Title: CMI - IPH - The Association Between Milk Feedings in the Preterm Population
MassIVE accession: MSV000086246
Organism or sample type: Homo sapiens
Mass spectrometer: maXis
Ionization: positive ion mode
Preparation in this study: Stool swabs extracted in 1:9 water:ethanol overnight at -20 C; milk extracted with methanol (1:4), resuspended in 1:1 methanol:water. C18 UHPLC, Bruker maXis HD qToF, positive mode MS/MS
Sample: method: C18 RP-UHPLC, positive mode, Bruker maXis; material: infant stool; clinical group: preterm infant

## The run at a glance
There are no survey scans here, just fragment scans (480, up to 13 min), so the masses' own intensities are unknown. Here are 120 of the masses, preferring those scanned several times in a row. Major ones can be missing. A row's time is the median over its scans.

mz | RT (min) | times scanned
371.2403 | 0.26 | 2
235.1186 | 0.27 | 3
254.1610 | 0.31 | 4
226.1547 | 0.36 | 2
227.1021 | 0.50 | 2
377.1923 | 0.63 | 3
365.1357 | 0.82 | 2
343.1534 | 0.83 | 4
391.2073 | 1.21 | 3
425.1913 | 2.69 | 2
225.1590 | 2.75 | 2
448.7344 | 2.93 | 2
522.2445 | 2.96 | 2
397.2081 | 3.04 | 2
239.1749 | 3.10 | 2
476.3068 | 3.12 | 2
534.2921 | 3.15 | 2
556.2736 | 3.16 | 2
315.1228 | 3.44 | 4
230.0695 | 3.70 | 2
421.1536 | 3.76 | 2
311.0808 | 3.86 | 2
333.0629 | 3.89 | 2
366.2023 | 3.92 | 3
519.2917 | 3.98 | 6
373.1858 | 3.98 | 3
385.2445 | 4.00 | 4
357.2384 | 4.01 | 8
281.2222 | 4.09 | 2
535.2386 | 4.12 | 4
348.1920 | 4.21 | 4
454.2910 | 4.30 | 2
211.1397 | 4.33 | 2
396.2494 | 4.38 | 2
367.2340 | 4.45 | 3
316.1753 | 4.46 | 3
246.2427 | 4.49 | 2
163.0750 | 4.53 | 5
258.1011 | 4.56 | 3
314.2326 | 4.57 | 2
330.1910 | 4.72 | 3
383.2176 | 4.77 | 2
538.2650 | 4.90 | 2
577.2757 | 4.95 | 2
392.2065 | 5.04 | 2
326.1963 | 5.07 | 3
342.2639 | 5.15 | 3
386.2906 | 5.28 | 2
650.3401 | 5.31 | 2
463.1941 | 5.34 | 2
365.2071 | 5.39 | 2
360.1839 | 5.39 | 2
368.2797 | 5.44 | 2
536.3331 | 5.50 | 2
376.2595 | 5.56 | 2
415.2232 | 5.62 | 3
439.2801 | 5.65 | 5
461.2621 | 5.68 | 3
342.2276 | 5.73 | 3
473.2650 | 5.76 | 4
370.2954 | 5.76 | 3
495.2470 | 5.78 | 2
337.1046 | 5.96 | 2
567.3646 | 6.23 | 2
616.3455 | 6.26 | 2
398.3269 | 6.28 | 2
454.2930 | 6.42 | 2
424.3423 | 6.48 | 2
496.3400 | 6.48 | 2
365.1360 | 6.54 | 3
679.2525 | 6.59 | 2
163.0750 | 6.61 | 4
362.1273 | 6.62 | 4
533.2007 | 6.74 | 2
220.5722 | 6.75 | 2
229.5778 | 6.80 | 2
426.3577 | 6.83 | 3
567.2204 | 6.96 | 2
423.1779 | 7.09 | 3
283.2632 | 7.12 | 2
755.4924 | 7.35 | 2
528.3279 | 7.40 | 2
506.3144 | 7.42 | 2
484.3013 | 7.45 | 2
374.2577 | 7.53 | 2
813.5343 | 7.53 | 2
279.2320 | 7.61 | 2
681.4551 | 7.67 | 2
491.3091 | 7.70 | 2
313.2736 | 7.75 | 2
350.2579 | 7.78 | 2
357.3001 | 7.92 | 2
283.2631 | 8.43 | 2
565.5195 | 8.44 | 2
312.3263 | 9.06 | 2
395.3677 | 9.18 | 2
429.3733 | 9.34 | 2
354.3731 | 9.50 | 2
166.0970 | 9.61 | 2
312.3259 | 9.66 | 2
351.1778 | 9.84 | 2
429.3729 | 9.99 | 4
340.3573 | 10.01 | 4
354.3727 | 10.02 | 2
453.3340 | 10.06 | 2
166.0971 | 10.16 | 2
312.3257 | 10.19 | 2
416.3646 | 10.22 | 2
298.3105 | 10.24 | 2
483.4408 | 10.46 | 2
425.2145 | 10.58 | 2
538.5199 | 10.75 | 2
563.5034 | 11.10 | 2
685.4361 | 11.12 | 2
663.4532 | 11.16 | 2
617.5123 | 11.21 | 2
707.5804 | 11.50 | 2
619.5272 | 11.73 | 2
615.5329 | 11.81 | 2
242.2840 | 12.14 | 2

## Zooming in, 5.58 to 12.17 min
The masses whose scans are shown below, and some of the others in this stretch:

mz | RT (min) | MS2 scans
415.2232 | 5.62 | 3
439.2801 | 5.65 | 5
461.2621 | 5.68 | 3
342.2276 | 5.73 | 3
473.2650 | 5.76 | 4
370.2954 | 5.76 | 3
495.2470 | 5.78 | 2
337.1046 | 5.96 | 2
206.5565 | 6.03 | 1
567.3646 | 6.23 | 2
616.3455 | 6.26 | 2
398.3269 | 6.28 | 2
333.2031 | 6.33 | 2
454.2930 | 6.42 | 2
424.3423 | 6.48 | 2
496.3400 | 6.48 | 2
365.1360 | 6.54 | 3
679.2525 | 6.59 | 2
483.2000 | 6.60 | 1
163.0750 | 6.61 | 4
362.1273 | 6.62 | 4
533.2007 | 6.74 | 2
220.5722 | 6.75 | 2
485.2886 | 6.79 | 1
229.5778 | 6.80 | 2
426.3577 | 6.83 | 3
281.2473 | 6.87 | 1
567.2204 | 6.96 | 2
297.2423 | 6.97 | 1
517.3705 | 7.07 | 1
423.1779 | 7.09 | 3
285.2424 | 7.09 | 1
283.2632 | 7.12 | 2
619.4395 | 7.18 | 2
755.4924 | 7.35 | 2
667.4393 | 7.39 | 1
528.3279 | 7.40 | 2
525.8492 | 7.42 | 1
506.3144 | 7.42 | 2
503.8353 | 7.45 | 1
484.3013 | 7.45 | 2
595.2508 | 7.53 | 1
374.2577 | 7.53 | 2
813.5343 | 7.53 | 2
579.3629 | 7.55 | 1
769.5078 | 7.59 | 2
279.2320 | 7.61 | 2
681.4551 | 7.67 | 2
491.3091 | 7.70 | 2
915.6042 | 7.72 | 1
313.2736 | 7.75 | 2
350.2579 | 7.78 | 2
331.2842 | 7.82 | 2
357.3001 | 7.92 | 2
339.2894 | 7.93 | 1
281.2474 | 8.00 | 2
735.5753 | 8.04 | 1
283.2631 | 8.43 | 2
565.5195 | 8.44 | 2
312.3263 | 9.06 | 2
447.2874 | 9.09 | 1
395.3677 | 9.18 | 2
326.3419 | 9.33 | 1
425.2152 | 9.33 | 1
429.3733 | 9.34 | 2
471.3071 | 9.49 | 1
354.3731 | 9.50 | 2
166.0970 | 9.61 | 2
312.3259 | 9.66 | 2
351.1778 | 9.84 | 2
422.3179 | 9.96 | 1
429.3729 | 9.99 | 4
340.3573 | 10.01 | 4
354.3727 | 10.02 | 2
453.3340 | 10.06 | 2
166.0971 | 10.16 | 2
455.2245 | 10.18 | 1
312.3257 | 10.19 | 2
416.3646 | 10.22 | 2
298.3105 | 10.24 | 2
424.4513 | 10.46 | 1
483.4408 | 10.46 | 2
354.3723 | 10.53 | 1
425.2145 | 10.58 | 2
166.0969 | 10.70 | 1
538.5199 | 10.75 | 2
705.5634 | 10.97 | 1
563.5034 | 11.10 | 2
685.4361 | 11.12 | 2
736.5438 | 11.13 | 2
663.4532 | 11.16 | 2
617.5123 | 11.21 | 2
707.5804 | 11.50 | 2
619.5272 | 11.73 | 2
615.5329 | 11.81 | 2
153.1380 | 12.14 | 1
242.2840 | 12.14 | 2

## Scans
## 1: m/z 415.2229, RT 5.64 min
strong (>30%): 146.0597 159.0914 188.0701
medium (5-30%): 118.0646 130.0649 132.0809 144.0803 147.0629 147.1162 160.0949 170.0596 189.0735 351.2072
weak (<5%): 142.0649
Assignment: Ion C23H31N2O5+, likely [M+H]+ of C23H30N2O5; structure open. Class: Carboxylic acids and derivatives.
Assigned peaks:
- 351.2072: C22H27N2O2+
- 188.0701: C11H10NO2+
- 170.0596: C11H8NO+
- 159.0914: C10H11N2+
- 147.1162: C11H15+
- 146.0597: C9H8NO+
- 144.0803: C10H10N+
- 142.0649: C10H8N+
- 132.0809: C9H10N+
- 130.0649: C9H8N+
- 118.0646: C8H8N+

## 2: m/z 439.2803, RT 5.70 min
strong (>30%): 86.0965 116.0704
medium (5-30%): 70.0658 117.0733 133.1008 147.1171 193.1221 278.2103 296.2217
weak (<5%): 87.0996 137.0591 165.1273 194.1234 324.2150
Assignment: Ion C23H39N2O6+, likely [M+H]+ of C23H38N2O6; structure open.
Assigned peaks:
- 296.2217: C17H30NO3+
- 278.2103: C17H28NO2+
- 193.1221: C12H17O2+
- 147.1171: C11H15+
- 133.1008: C10H13+
- 116.0704: C5H10NO2+
- 86.0965: C5H12N+
- 70.0658: C4H8N+
Chance of each structure for C23H38N2O6 [M+H]+:
- CCC(C)C(NC(=O)CC1CCC(=O)C1CCCCCO)C(=O)N1CCCC1C(=O)O (in silico) 0.17
- something else 0.83

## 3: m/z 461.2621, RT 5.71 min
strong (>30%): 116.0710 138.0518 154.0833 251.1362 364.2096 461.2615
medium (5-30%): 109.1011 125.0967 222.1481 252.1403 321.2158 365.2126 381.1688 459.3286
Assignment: Elutes with scan 2, and the two masses fit one molecule, C23H38N2O6, as [M+H]+ there and [M+Na]+ here. That would make the ion C23H38N2NaO6+.
Assigned peaks:
- 461.2615: C23H38N2NaO6+ precursor
- 364.2096: C18H31NNaO5+
- 251.1362: C11H20N2NaO3+
- 222.1481: C13H20NO2+
- 154.0833: C6H13NNaO2+
- 138.0518: C5H9NNaO2+
- 125.0967: C8H13O+
- 116.0710: C5H10NO2+
- 109.1011: C8H13+

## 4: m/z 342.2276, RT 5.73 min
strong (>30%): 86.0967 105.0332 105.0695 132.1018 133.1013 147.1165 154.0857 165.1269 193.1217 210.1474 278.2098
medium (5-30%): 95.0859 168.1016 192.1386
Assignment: Ion C18H32NO5+, likely [M+H]+ of C18H31NO5; structure open. Class: Carboxylic acids and derivatives.
Assigned peaks:
- 193.1217: C12H17O2+
- 192.1386: C12H18NO+
- 168.1016: C9H14NO2+
- 165.1269: C11H17O+
- 154.0857: C8H12NO2+
- 147.1165: C11H15+
- 133.1013: C10H13+
- 132.1018: C6H14NO2+
- 105.0695: C8H9+
- 105.0332: C7H5O+
- 95.0859: C7H11+
- 86.0967: C5H12N+

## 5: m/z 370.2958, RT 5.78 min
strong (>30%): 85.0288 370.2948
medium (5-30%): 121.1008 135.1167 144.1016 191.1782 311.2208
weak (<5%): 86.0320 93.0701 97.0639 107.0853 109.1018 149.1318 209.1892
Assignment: Fragments are those of a acylcarnitine. Mass fits CAR 14:1, C21H39NO4, as [M+H]+. The chain is known only by its carbons and double bonds.
Assigned peaks:
- 370.2948: C21H40NO4+ precursor
- 311.2208: C18H31O4+
- 144.1016: C7H14NO2+
- 135.1167: C10H15+
- 121.1008: C9H13+
- 97.0639: C6H9O+
- 85.0288: C4H5O2+

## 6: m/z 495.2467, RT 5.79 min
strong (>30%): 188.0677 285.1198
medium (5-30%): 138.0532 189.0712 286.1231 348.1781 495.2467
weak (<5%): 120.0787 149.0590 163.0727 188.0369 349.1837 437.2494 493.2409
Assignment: Ion C26H36N2NaO6+, likely [M+Na]+ of C26H36N2O6; structure open. This ion alone may not settle the call.
Assigned peaks:
- 348.1781: C17H27NNaO5+
- 285.1198: C14H18N2NaO3+
- 188.0677: C9H11NNaO2+
- 138.0532: C5H9NNaO2+

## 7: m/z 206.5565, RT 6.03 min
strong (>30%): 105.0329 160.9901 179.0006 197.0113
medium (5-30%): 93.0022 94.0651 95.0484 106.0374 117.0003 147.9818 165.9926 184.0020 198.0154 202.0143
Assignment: Formula: undetermined. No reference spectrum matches.

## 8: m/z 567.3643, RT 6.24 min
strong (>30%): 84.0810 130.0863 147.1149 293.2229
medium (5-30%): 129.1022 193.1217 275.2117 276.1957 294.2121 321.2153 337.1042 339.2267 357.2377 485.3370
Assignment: Candidate ion formulas, none certain: C30H51N2O8+ 0.88. Top candidate: [M+H]+ of C30H50N2O8. If C30H51N2O8+: assigned product ions: 485.3370 C29H45N2O4+, 357.2377 C18H33N2O5+, 339.2267 C18H31N2O4+, 293.2229 C17H29N2O2+, 276.1957 C17H26NO2+, 275.2117 C17H27N2O+, 193.1217 C12H17O2+, 130.0863 C6H12NO2+, 129.1022 C6H13N2O+, 84.0810 C5H10N+. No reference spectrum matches.

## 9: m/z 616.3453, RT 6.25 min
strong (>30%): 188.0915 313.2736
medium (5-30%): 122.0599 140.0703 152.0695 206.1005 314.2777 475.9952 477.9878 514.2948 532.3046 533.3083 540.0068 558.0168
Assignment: Ion C27H55NO12P+, likely [M+H]+ of C27H54NO12P; structure open.
Assigned peaks:
- 532.3046: C26H47NO8P+
- 313.2736: C19H37O3+
- 188.0915: C8H14NO4+
- 152.0695: C8H10NO2+
- 140.0703: C7H10NO2+
- 122.0599: C7H8NO+
Chance of each structure for C27H54NO12P [M+H]+:
- CCCCCCCCCCCCCCCC(=O)OCC(O)COP(=O)(O)OCCNCC1(O)OCC(O)C(O)C1O 0.41
- CCCCCCCCCCCCCCCC(=O)OC(CO)COP(=O)(O)OCCNCC1(O)OCC(O)C(O)C1O 0.13
- something else 0.46

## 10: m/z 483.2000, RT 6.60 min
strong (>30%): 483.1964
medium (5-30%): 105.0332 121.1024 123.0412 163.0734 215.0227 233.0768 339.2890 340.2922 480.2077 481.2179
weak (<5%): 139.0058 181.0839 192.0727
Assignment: Formula: undetermined. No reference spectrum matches.

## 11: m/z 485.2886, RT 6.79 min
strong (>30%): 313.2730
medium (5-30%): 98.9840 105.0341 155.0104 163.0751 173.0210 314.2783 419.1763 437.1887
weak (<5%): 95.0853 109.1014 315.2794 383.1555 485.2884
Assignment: Probably LPG 16:0, C22H45O9P, as [M+H]+.
Assigned peaks:
- 485.2884: C22H46O9P+ precursor
- 313.2730: C19H37O3+
- 173.0210: C3H10O6P+
- 163.0751: C10H11O2+
- 155.0104: C3H8O5P+
- 105.0341: C7H5O+
- 98.9840: H4O4P+

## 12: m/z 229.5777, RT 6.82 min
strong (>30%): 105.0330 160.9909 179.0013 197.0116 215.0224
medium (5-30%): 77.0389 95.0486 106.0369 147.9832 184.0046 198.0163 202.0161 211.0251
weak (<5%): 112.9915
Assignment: Formula: undetermined. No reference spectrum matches.

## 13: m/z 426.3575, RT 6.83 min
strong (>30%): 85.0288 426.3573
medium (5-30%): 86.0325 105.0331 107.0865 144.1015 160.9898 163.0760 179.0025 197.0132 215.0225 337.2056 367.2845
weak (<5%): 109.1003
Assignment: Level 3: CAR 18:1 | C25H47NO4 | [M+H]+. Double-bond position and branching are not determined.
Assigned peaks:
- 426.3573: C25H48NO4+ precursor
- 367.2845: C22H39O4+
- 163.0760: C10H11O2+
- 144.1015: C7H14NO2+
- 109.1003: C8H13+
- 105.0331: C7H5O+
- 85.0288: C4H5O2+

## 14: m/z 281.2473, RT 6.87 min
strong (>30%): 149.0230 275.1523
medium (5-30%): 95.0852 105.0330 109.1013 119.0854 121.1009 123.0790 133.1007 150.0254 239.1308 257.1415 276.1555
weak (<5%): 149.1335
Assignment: Composition C18H33O2+; not identified further. This scan alone may not settle the call. Some main peaks are unassigned, so the spectrum may be mixed.

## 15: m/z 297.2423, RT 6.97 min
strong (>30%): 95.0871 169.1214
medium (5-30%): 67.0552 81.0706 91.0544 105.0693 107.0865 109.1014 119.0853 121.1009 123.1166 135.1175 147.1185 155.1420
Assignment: Composition C18H33O3+; not identified further.
Assigned peaks:
- 169.1214: C10H17O2+
- 155.1420: C10H19O+
- 135.1175: C10H15+
- 123.1166: C9H15+
- 121.1009: C9H13+
- 119.0853: C9H11+
- 109.1014: C8H13+
- 105.0693: C8H9+
- 91.0544: C7H7+
- 81.0706: C6H9+

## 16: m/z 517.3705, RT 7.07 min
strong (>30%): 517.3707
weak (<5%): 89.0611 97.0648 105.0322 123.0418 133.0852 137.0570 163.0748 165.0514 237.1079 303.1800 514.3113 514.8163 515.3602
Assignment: [M+Na]+ of C26H54O8; a weak lead is Dodecylheptaglycol, CCCCCCCCCCCCOCCOCCOCCOCCOCCOCCOCCO or something close to it.

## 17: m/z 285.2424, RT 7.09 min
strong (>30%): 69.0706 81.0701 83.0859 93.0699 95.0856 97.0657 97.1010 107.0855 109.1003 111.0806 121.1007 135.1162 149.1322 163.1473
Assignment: Composition C17H33O3+; not identified further.
Assigned peaks:
- 149.1322: C11H17+
- 135.1162: C10H15+
- 121.1007: C9H13+
- 111.0806: C7H11O+
- 109.1003: C8H13+
- 107.0855: C8H11+
- 97.1010: C7H13+
- 97.0657: C6H9O+
- 95.0856: C7H11+
- 93.0699: C7H9+
- 83.0859: C6H11+
- 81.0701: C6H9+
- 69.0706: C5H9+

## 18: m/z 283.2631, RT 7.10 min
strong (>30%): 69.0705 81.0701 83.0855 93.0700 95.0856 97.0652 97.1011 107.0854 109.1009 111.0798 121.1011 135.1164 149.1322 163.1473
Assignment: Composition C18H35O2+; not identified further. Class: Fatty Acyls.
Assigned peaks:
- 149.1322: C11H17+
- 135.1164: C10H15+
- 121.1011: C9H13+
- 111.0798: C7H11O+
- 109.1009: C8H13+
- 107.0854: C8H11+
- 97.1011: C7H13+
- 97.0652: C6H9O+
- 95.0856: C7H11+
- 93.0700: C7H9+
- 83.0855: C6H11+
- 81.0701: C6H9+
- 69.0705: C5H9+

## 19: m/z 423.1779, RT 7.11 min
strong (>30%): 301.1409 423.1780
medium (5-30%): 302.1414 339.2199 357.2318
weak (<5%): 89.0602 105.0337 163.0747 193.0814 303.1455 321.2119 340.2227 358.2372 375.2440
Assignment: Ion C23H28NaO6+, likely [M+Na]+ of C23H28O6; structure open. Class: Benzene and substituted derivatives.
Assigned peaks:
- 423.1780: C23H28NaO6+ precursor
- 301.1409: C16H22NaO4+
- 163.0747: C10H11O2+
Chance of each structure for C23H28O6 [M+Na]+:
- 2-[2-(2-benzoyloxypropoxy)propoxy]propyl benzoate, CC(COC(=O)c1ccccc1)OCC(C)OCC(C)OC(=O)c1ccccc1 0.27
- [1-benzoyloxy-2-hydroxy-3-(1-hydroxyethyl)heptyl] benzoate, CCCCC(C(C)O)C(O)C(OC(=O)c1ccccc1)OC(=O)c1ccccc1 0.07
- (1-benzoyloxy-3,5-dihydroxy-4,4-dimethylheptyl) benzoate, CCC(O)C(C)(C)C(O)CC(OC(=O)c1ccccc1)OC(=O)c1ccccc1 0.06
- 3-[3-(3-benzoyloxypropoxy)propoxy]propyl benzoate, O=C(OCCCOCCCOCCCOC(=O)c1ccccc1)c1ccccc1 0.05
- (1-benzoyloxy-4-ethyl-3,5-dihydroxyheptyl) benzoate, CCC(O)C(CC)C(O)CC(OC(=O)c1ccccc1)OC(=O)c1ccccc1 0.04
- something else 0.51

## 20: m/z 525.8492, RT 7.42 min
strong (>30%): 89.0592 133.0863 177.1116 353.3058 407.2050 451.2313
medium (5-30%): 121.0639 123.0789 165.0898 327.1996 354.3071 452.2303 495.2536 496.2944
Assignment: Small ions: 133.0863 C6H13O3+, 89.0592 C4H9O2+. Often a marker: 133.0863 (polyethylene glycol unit), 89.0592 (polyethylene glycol unit); isomers are possible. Formula: undetermined. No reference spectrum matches.

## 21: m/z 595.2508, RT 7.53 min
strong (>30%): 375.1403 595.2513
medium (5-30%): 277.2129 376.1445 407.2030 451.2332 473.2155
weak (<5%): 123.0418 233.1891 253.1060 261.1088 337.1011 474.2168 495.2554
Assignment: Best ion formula, uncertain: C31H40NaO10+.
Assigned peaks:
- 595.2513: C31H40NaO10+ precursor
- 451.2332: C24H35O8+
- 407.2030: C20H32NaO7+
- 375.1403: C18H24NaO7+
- 277.2129: C16H30NaO2+
- 261.1088: C13H18NaO4+
- 253.1060: C13H17O5+
- 233.1891: C16H25O+
- 123.0418: C5H8NaO2+

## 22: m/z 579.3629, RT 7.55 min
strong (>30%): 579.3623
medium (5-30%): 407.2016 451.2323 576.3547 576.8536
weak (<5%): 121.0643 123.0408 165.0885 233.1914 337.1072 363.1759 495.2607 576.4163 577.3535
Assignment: Small ions: 121.0643 C8H9O+. Formula: undetermined. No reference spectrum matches.

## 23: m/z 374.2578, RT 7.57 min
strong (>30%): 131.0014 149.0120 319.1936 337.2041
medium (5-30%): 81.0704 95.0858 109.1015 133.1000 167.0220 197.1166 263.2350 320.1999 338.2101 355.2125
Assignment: Small ions: 109.1015 C8H13+, 95.0858 C7H11+. Formula: undetermined. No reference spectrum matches.

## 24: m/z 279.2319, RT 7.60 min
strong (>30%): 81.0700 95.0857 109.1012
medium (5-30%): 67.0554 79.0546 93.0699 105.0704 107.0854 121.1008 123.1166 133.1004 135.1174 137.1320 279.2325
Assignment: Composition C18H31O2+; not identified further.
Assigned peaks:
- 279.2325: C18H31O2+ precursor
- 137.1320: C10H17+
- 135.1174: C10H15+
- 133.1004: C10H13+
- 123.1166: C9H15+
- 121.1008: C9H13+
- 109.1012: C8H13+
- 107.0854: C8H11+
- 105.0704: C8H9+
- 95.0857: C7H11+
- 93.0699: C7H9+
- 81.0700: C6H9+
- 79.0546: C6H7+

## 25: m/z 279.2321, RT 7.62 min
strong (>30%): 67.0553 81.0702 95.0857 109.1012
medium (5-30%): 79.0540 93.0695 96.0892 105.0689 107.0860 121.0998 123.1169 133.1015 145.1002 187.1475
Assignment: Composition C18H31O2+; not identified further. Class: Fatty Acyls.
Assigned peaks:
- 145.1002: C11H13+
- 133.1015: C10H13+
- 123.1169: C9H15+
- 109.1012: C8H13+
- 107.0860: C8H11+
- 105.0689: C8H9+
- 95.0857: C7H11+
- 93.0695: C7H9+
- 81.0702: C6H9+
- 79.0540: C6H7+

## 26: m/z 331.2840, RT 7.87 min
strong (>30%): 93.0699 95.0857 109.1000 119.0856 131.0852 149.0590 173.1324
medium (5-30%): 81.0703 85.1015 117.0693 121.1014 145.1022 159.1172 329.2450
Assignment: Best ion formula, uncertain: C19H39O4+.
Assigned peaks:
- 173.1324: C13H17+
- 159.1172: C12H15+
- 131.0852: C10H11+
- 121.1014: C9H13+
- 119.0856: C9H11+
- 117.0693: C9H9+
- 95.0857: C7H11+
- 93.0699: C7H9+
- 85.1015: C6H13+
- 81.0703: C6H9+

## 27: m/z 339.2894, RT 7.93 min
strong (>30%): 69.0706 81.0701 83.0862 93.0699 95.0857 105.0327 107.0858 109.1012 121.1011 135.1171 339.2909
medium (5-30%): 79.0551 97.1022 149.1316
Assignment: Ion C21H39O3+, likely [M+H-H2O]+ of C21H40O4; structure open.
Assigned peaks:
- 339.2909: C21H39O3+ precursor
- 149.1316: C11H17+
- 135.1171: C10H15+
- 121.1011: C9H13+
- 109.1012: C8H13+
- 107.0858: C8H11+
- 105.0327: C7H5O+
- 95.0857: C7H11+
- 93.0699: C7H9+
- 83.0862: C6H11+
- 81.0701: C6H9+
- 79.0551: C6H7+
- 69.0706: C5H9+

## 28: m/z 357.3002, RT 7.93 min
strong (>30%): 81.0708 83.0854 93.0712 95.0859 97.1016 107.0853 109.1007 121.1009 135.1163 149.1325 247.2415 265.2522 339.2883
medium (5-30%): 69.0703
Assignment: Elutes with scan 27, and the two masses fit one molecule, C21H40O4, as [M+H-H2O]+ there and [M+H]+ here. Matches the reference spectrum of MG 18:1: C21H40O4, ion [M+H]+.
Assigned peaks:
- 339.2883: C21H39O3+
- 265.2522: C18H33O+
- 247.2415: C18H31+
- 149.1325: C11H17+
- 135.1163: C10H15+
- 121.1009: C9H13+
- 109.1007: C8H13+
- 107.0853: C8H11+
- 97.1016: C7H13+
- 95.0859: C7H11+
- 83.0854: C6H11+

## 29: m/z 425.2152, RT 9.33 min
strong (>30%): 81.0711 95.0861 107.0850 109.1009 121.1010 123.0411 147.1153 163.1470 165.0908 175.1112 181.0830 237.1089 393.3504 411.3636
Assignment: Best ion formula, uncertain: C20H34NaO8+. This spectrum alone may not be enough to confirm it.
Assigned peaks:
- 237.1089: C11H18NaO4+
- 181.0830: C8H14NaO3+
- 175.1112: C12H15O+
- 165.0908: C10H13O2+
- 123.0411: C5H8NaO2+
- 121.1010: C9H13+
- 109.1009: C8H13+
- 107.0850: C8H11+
- 95.0861: C7H11+

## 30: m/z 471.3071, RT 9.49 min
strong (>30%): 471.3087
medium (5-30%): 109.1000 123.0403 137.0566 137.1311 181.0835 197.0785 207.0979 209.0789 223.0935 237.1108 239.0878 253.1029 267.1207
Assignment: Formula: undetermined. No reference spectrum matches.

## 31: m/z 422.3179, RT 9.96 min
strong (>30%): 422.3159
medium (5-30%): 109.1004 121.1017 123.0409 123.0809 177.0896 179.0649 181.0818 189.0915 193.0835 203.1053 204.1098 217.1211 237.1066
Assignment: Formula: undetermined. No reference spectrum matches.

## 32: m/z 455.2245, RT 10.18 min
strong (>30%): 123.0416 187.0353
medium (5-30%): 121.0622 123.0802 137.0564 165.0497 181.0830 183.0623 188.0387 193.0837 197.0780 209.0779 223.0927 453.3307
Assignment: Small ions: 123.0802 C8H11O+. Formula: undetermined. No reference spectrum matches.

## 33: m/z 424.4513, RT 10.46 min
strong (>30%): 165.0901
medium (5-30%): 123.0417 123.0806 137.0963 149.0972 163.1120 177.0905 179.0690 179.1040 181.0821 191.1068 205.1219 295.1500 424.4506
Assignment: Small ions: 163.1120 C11H15O+, 137.0963 C9H13O+, 123.0806 C8H11O+. Formula: undetermined. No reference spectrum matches.

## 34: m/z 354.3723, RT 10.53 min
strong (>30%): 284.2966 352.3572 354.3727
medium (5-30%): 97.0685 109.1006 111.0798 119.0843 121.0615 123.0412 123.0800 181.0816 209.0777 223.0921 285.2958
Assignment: Small ions: 123.0800 C8H11O+, 109.1006 C8H13+. Formula: undetermined. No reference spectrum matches.

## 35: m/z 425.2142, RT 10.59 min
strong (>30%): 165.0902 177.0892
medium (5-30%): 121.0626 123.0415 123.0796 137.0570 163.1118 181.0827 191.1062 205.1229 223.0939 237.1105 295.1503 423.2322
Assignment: Best ion formula, uncertain: C20H34NaO8+. This spectrum alone may not be enough to confirm it.
Assigned peaks:
- 223.0939: C10H16NaO4+
- 205.1229: C13H17O2+
- 191.1062: C12H15O2+
- 181.0827: C8H14NaO3+
- 177.0892: C9H14NaO2+
- 165.0902: C10H13O2+
- 163.1118: C11H15O+
- 137.0570: C6H10NaO2+
- 123.0796: C8H11O+
- 123.0415: C5H8NaO2+
- 121.0626: C6H10NaO+

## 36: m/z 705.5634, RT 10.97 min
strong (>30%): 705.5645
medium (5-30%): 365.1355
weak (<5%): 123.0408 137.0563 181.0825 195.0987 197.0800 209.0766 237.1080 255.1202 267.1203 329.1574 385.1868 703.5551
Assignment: Formula: undetermined. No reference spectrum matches.

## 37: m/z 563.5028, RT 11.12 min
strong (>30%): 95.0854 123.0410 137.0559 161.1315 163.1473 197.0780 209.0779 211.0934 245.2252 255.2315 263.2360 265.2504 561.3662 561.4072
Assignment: Best ion formula, uncertain: C36H67O4+.

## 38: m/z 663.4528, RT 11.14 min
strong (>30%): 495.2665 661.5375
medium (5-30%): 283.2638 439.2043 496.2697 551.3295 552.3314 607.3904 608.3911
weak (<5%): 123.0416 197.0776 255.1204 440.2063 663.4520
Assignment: Composition C42H64O4P+; not identified further. This scan alone may not settle the call.

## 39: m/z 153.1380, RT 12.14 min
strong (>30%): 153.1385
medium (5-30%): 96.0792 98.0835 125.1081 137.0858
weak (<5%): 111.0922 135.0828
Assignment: Best ion formula, uncertain: C9H17N2+. This scan alone may not settle the call.
Assigned peaks:
- 153.1385: C9H17N2+ precursor
- 125.1081: C7H13N2+
- 111.0922: C6H11N2+

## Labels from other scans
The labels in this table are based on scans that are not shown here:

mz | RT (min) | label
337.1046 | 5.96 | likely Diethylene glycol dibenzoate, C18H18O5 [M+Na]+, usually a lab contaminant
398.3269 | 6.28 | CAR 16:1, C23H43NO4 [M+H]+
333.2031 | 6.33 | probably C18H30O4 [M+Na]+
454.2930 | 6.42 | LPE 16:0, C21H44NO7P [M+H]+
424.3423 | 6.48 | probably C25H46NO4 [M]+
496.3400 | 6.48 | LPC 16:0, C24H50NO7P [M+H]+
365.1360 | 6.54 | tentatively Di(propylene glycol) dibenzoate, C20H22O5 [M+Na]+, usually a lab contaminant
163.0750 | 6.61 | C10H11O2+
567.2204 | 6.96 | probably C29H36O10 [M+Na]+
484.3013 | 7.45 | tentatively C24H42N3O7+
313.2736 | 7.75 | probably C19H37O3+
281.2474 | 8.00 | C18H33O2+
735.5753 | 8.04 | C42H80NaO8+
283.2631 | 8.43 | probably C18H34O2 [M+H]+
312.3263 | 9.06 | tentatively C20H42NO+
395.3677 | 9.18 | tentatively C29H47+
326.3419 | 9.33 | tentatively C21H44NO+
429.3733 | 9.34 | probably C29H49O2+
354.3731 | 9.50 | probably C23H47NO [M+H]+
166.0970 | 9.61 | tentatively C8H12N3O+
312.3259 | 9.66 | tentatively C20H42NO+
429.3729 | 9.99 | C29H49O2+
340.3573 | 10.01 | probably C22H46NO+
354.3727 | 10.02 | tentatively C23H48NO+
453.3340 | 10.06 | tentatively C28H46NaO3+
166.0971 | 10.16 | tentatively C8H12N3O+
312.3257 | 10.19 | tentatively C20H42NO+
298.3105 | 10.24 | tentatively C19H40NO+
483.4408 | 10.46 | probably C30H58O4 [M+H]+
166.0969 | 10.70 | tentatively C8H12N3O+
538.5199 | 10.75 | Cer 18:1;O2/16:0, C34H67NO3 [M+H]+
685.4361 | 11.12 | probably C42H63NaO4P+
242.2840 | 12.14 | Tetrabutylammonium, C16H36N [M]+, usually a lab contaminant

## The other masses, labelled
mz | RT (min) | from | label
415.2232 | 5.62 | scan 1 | probably C23H30N2O5 [M+H]+
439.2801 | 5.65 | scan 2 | probably C23H38N2O6 [M+H]+
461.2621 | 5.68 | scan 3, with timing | probably [M+Na]+ of the molecule that gives 439.2801 (C23H38N2O6)
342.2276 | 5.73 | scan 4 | probably C18H31NO5 [M+H]+
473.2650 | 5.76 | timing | probably [M+H]+ of the molecule that gives 495.2470 (C26H36N2O6)
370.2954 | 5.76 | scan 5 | CAR 14:1, C21H39NO4 [M+H]+
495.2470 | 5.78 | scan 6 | probably C26H36N2O6 [M+Na]+
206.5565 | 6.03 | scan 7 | not assigned
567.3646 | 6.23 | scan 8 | not assigned
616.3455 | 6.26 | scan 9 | probably C27H54NO12P [M+H]+
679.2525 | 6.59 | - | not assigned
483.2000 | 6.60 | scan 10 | not assigned
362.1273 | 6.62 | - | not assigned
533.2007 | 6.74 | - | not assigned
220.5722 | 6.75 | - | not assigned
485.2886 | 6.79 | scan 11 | likely LPG 16:0, C22H45O9P [M+H]+
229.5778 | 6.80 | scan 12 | not assigned
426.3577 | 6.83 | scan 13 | CAR 18:1, C25H47NO4 [M+H]+
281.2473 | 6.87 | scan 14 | probably C18H33O2+ (the spectrum may be mixed)
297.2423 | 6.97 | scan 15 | C18H33O3+
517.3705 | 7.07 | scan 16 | tentatively Dodecylheptaglycol or an isomer, C26H54O8 [M+Na]+, usually a lab contaminant
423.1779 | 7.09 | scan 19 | probably C23H28O6 [M+Na]+
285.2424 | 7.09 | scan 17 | C17H33O3+
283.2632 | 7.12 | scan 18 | C18H35O2+
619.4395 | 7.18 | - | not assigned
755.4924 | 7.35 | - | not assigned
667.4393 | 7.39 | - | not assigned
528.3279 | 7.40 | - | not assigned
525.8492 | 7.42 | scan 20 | not assigned
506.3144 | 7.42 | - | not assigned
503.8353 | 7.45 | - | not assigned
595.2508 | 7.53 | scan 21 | tentatively C31H40NaO10+
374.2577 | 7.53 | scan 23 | not assigned
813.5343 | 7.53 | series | likely an ethoxylated polymer, in a series 44.026 Da apart in neutral mass
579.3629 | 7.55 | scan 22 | not assigned
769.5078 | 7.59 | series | likely an ethoxylated polymer, in a series 44.026 Da apart in neutral mass
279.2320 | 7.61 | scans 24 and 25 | C18H31O2+
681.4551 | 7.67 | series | likely an ethoxylated polymer, in a series 44.026 Da apart in neutral mass
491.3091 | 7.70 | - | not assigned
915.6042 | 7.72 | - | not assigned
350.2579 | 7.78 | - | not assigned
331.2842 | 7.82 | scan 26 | tentatively C19H39O4+
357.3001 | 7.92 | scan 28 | putatively MG 18:1, C21H40O4 [M+H]+
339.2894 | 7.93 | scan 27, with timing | probably [M+H-H2O]+ of the molecule that gives 357.3001 (putatively MG 18:1)
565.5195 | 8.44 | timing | probably [2M+H]+ of the molecule that gives 283.2631 (C18H34O2)
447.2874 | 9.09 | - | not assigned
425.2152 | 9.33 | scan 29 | tentatively C20H34NaO8+
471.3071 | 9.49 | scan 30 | not assigned
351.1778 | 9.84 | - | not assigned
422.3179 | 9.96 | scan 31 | not assigned
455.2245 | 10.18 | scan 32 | not assigned
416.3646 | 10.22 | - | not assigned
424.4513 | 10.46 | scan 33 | not assigned
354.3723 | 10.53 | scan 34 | not assigned
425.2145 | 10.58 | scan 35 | tentatively C20H34NaO8+
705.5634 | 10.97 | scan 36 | not assigned
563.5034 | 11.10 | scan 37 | tentatively C36H67O4+
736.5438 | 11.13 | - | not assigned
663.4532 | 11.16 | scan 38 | probably C42H64O4P+
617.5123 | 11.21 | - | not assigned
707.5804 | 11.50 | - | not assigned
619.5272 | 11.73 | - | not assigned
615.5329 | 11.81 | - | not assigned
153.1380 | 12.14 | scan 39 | tentatively C9H17N2+

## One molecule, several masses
- At 5.65 min, 2 masses probably come from one molecule, C23H38N2O6: 439.2801 [M+H]+ and 461.2621 [M+Na]+.
- At 5.78 min, 2 masses probably come from one molecule, C26H36N2O6: 495.2470 [M+Na]+ and 473.2650 [M+H]+.
- At 7.92 min, 2 masses probably come from one molecule, putatively MG 18:1 (C21H40O4): 357.3001 [M+H]+ and 339.2894 [M+H-H2O]+.
- At 8.43 min, 2 masses probably come from one molecule, C18H34O2: 283.2631 [M+H]+ and 565.5195 [2M+H]+.